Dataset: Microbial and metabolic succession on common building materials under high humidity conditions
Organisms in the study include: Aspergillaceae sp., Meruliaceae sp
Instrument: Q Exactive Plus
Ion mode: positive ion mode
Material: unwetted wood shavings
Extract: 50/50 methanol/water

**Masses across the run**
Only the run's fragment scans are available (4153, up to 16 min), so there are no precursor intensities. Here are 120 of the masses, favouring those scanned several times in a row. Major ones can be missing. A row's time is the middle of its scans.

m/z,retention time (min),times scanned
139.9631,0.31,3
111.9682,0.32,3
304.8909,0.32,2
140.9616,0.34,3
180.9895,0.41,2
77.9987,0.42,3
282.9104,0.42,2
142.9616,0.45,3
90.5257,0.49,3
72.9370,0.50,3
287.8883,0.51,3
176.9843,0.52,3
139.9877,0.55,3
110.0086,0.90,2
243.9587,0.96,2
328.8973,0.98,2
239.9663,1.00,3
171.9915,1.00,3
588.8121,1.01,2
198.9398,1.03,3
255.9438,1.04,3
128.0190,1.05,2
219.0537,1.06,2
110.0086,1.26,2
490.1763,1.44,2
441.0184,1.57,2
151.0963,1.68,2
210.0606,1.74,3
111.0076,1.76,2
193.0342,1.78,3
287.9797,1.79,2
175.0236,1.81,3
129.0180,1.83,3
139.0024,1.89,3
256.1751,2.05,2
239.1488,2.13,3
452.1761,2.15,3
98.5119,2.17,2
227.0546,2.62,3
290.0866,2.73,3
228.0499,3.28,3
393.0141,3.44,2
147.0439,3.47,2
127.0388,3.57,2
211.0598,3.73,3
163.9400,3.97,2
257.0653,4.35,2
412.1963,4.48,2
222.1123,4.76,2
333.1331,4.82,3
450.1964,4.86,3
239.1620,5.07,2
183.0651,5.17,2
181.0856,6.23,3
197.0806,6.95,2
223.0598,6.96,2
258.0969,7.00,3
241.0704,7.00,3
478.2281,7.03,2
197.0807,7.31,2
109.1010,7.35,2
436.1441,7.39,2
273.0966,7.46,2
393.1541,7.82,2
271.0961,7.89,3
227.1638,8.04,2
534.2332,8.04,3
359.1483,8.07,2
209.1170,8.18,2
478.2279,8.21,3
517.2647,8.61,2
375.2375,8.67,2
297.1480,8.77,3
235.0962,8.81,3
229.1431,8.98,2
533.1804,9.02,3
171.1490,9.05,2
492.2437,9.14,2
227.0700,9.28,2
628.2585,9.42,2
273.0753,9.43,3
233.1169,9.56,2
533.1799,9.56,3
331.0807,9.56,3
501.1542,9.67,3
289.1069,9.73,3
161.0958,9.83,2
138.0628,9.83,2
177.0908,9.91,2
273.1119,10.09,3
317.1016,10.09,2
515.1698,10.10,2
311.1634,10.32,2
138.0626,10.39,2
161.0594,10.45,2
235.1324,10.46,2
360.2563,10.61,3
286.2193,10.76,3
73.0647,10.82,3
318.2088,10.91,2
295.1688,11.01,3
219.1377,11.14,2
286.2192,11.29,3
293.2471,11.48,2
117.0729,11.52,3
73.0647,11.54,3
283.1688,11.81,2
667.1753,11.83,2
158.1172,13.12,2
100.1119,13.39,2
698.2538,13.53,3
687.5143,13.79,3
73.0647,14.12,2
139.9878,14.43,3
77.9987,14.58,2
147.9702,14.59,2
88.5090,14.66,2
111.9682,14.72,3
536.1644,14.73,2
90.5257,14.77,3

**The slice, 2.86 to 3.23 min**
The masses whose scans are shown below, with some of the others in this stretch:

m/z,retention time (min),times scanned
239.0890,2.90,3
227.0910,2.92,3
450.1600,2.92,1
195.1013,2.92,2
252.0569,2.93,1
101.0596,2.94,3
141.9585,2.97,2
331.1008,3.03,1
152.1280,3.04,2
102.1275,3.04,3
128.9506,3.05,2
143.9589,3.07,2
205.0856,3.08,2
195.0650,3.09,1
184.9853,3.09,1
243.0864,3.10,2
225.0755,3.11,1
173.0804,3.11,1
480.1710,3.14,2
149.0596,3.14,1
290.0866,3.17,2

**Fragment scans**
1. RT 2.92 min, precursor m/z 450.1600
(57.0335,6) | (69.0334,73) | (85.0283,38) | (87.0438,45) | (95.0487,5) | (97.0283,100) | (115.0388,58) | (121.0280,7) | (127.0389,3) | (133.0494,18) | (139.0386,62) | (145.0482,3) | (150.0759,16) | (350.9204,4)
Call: C18H28NO12+; most likely C18H24O12 as [M+NH4]+. No structure assigned.
Peaks:
m/z 150.0759 C5H12NO4+
m/z 139.0386 C7H7O3+
m/z 133.0494 C5H9O4+
m/z 121.0280 C7H5O2+
m/z 115.0388 C5H7O3+
m/z 97.0283 C5H5O2+
m/z 95.0487 C6H7O+
m/z 87.0438 C4H7O2+
m/z 85.0283 C4H5O2+
m/z 69.0334 C4H5O+
m/z 57.0335 C3H5O+
Structure candidates for C18H24O12 [M+NH4]+, most likely first:
Apiosylglucosyl 4-hydroxybenzoate, O=C(OC1OC(COC2OCC(O)(CO)C2O)C(O)C(O)C1O)c1ccc(O)cc1: 24%
O=C(O)c1ccc(OC2OC(COC3OCC(O)(CO)C3O)C(O)C(O)C2O)cc1: 10%
O=C(O)c1ccc(OC2OC(CO)C(O)C(O)C2OC2OCC(O)(CO)C2O)cc1 (in silico): 5%
something else: 61%

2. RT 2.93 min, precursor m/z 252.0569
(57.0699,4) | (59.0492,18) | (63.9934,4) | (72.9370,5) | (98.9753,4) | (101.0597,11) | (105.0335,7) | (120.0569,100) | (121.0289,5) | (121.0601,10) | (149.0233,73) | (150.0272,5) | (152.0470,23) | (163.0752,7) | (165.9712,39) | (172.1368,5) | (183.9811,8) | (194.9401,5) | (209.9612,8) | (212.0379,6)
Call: No confident match or formula.

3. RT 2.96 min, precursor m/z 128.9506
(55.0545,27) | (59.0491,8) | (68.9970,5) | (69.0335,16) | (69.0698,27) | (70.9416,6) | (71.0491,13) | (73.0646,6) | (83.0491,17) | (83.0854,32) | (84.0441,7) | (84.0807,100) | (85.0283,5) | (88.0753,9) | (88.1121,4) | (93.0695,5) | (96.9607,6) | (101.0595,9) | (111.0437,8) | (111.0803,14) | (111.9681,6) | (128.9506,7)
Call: Unknown.

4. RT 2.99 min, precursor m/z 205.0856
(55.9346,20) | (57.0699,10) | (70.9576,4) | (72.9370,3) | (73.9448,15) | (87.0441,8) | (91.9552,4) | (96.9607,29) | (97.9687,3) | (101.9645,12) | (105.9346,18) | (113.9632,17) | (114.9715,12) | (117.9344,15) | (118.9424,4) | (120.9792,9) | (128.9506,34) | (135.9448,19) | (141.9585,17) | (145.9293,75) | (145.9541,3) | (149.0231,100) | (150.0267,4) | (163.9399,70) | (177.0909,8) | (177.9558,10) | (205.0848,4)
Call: [M+H-H2O]+ of C12H14O4; best candidate, uncertain: Monobutyl phthalate, CCCCOC(=O)c1ccccc1C(=O)O. Much of the strong signal is not assigned to this ion.

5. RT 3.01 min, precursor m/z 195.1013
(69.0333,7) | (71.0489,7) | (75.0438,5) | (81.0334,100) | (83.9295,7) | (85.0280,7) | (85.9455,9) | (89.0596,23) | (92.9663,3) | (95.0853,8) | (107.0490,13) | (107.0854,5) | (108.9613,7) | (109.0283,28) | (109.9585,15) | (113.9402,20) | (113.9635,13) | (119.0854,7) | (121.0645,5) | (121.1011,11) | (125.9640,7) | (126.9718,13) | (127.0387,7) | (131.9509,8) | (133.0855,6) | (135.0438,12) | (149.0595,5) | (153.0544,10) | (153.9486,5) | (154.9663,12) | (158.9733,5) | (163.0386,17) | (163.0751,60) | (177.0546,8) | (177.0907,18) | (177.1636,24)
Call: C11H15O3+; most likely C11H14O3 as [M+H]+. No structure assigned.
Peaks:
m/z 177.0907 C11H13O2+
m/z 163.0751 C10H11O2+
m/z 153.0544 C8H9O3+
m/z 149.0595 C9H9O2+
m/z 135.0438 C8H7O2+
m/z 127.0387 C6H7O3+
m/z 121.1011 C9H13+
m/z 121.0645 C8H9O+
m/z 119.0854 C9H11+
m/z 109.0283 C6H5O2+
m/z 107.0854 C8H11+
m/z 107.0490 C7H7O+
m/z 95.0853 C7H11+
m/z 85.0280 C4H5O2+
m/z 81.0334 C5H5O+
m/z 75.0438 C3H7O2+
m/z 71.0489 C4H7O+
m/z 69.0333 C4H5O+

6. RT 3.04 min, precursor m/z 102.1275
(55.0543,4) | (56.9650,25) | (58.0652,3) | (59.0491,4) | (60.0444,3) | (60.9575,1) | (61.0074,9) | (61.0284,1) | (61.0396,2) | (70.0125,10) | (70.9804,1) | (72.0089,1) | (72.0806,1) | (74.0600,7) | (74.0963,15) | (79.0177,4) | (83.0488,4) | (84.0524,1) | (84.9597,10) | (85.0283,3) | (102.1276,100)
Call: Composition C6H16N+; not identified further.

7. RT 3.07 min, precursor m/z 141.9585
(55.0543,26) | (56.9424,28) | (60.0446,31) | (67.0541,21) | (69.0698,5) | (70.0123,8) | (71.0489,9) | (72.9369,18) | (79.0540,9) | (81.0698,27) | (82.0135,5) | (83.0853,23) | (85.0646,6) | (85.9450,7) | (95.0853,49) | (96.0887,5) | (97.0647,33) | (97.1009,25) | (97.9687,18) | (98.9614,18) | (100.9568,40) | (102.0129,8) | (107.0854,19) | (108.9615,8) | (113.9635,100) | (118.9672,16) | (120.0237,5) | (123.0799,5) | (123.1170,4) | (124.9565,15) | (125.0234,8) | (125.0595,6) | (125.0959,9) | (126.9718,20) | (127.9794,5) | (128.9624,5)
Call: Probably not a sample metabolite as such: iron adduct ion, FeC3H4NO2+.

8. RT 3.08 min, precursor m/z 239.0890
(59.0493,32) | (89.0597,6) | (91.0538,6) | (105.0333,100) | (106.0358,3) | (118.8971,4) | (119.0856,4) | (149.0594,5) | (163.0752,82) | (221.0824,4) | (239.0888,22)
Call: [M+Na]+ of C10H16O5; best candidate, uncertain: Lactone G (AA-DEG), O=C1CCCCC(=O)OCCOCCO1. Another ion of the same compound would help confirm this.
Peaks:
m/z 239.0888 C10H16NaO5+ (precursor)
m/z 163.0752 C10H11O2+
m/z 149.0594 C9H9O2+
m/z 119.0856 C9H11+
m/z 105.0333 C7H5O+
m/z 91.0538 C7H7+
m/z 89.0597 C4H9O2+
m/z 59.0493 C3H7O+

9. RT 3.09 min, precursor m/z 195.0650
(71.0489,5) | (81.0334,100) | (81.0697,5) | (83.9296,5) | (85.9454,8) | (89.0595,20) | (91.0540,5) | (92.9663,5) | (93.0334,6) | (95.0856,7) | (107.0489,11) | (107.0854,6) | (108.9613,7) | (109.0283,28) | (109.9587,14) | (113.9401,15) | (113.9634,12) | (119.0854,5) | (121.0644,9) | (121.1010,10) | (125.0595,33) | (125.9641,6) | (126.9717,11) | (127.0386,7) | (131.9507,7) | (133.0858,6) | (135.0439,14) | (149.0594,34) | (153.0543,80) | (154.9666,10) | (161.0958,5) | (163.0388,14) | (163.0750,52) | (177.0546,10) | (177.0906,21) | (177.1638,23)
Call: C10H11O4+; most likely C10H10O4 as [M+H]+. No structure assigned.
Peaks:
m/z 177.0546 C10H9O3+
m/z 163.0388 C9H7O3+
m/z 153.0543 C8H9O3+
m/z 149.0594 C9H9O2+
m/z 135.0439 C8H7O2+
m/z 127.0386 C6H7O3+
m/z 125.0595 C7H9O2+
m/z 121.0644 C8H9O+
m/z 109.0283 C6H5O2+
m/z 107.0854 C8H11+
m/z 107.0489 C7H7O+
m/z 95.0856 C7H11+
m/z 93.0334 C6H5O+
m/z 91.0540 C7H7+
m/z 81.0697 C6H9+
m/z 81.0334 C5H5O+
m/z 71.0489 C4H7O+

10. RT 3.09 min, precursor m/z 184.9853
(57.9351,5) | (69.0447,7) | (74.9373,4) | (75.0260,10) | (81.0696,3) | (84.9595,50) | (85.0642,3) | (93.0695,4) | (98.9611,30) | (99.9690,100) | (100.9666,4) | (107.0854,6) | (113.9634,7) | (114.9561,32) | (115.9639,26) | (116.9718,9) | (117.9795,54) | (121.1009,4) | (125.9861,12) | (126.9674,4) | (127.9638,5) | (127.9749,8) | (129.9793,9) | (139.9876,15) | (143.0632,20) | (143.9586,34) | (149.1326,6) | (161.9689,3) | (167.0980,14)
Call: Reads as inorganic or metal-containing ion.

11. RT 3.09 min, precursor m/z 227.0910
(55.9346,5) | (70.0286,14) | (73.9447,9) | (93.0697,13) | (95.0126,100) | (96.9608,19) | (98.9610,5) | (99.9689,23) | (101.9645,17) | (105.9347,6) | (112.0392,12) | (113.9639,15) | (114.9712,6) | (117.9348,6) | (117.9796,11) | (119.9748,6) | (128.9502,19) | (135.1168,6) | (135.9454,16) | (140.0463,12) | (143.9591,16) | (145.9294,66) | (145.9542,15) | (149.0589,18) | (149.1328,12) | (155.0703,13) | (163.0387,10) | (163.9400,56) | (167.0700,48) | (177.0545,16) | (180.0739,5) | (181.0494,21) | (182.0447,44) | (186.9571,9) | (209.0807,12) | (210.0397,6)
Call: C11H15O5+; most likely C11H14O5 as [M+H]+. No structure assigned. Much of the strong signal is not assigned to this ion.

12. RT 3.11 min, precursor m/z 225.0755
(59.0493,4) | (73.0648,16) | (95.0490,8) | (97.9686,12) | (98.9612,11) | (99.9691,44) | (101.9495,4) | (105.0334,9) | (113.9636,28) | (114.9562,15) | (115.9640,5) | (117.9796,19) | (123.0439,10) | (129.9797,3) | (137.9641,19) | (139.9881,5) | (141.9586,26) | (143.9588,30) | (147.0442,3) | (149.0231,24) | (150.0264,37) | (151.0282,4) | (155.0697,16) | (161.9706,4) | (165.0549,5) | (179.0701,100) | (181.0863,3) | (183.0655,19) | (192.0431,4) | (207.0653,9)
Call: C11H13O5+; most likely C11H12O5 as [M+H]+. No structure assigned. Much of the strong signal is not assigned to this ion.

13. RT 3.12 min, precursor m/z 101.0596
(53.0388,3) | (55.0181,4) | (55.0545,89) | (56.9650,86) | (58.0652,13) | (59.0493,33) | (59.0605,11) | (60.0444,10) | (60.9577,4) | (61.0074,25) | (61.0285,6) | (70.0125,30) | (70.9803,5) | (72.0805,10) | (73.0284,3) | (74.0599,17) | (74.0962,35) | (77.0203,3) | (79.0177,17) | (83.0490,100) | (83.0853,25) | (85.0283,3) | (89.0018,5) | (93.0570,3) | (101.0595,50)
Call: C5H9O2+; most likely C5H8O2 as [M+H]+. No structure assigned.

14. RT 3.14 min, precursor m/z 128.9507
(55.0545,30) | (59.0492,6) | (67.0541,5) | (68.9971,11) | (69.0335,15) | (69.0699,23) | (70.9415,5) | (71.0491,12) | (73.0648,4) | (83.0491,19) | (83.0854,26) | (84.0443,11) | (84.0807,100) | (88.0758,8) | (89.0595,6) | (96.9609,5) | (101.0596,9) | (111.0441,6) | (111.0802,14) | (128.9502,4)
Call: Unassigned.

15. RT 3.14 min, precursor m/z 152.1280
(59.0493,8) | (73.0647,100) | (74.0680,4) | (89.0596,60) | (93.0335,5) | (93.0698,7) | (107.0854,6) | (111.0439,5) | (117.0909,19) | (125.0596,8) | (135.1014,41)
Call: [M+NH4]+ of C6H14O3; best candidate, uncertain: 2-(2-Ethoxyethoxy)ethanol, CCOCCOCCO. Class: Organooxygen compounds.
Peaks:
m/z 135.1014 C6H15O3+
m/z 117.0909 C6H13O2+
m/z 89.0596 C4H9O2+
m/z 73.0647 C4H9O+
m/z 59.0493 C3H7O+
Structure candidates for C6H14O3 [M+NH4]+, most likely first:
2-(2-Ethoxyethoxy)ethanol, CCOCCOCCO: 54%
something else: 46%

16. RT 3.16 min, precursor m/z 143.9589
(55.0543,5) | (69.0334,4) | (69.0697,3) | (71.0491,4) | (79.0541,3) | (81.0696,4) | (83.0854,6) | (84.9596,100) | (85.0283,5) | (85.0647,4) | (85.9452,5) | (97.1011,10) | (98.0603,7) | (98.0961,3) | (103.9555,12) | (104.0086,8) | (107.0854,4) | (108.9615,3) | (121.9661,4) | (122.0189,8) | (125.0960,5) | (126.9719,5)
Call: No annotation.

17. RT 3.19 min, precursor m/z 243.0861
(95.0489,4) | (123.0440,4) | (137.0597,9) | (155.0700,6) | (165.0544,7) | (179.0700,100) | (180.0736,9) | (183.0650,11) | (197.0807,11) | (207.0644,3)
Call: C11H15O6+; most likely C11H14O6 as [M+H]+. No structure assigned.
Peaks:
m/z 197.0807 C10H13O4+
m/z 183.0650 C9H11O4+
m/z 179.0700 C10H11O3+
m/z 165.0544 C9H9O3+
m/z 155.0700 C8H11O3+
m/z 137.0597 C8H9O2+

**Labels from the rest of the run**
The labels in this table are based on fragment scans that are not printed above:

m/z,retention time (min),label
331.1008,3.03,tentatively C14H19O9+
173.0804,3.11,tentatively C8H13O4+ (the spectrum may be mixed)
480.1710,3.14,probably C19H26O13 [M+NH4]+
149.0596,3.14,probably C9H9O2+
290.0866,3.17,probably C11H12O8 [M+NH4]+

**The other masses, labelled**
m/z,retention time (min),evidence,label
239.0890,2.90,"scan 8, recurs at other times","tentatively Lactone G (AA-DEG), C10H16O5 [M+Na]+, usually a lab contaminant (perhaps background, or a peak's tail)"
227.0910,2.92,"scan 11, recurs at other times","probably C11H14O5 [M+H]+ (the spectrum may be mixed) (perhaps background, or a peak's tail)"
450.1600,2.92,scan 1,probably C18H24O12 [M+NH4]+
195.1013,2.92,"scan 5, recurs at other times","probably C11H14O3 [M+H]+ (perhaps background, or a peak's tail)"
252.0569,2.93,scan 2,unlabelled
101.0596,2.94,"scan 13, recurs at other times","probably C5H8O2 [M+H]+ (perhaps background, or a peak's tail)"
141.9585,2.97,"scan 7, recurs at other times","probably an iron adduct ion (perhaps background, or a peak's tail)"
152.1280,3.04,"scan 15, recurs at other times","tentatively 2-(2-Ethoxyethoxy)ethanol, C6H14O3 [M+NH4]+, usually a lab contaminant (perhaps background, or a peak's tail)"
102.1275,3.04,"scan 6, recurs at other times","probably C6H16N+ (perhaps background, or a peak's tail)"
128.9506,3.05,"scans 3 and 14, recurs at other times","unlabelled (perhaps background, or a peak's tail)"
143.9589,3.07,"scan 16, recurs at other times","unlabelled (perhaps background, or a peak's tail)"
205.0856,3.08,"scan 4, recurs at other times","tentatively Monobutyl phthalate, C12H14O4 [M+H-H2O]+ (the spectrum may be mixed), usually a lab contaminant (perhaps background, or a peak's tail)"
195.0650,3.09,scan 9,probably C10H10O4 [M+H]+
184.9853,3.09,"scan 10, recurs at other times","probably an inorganic or metal-containing ion (perhaps background, or a peak's tail)"
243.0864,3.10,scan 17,probably C11H14O6 [M+H]+
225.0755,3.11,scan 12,probably C11H12O5 [M+H]+ (the spectrum may be mixed)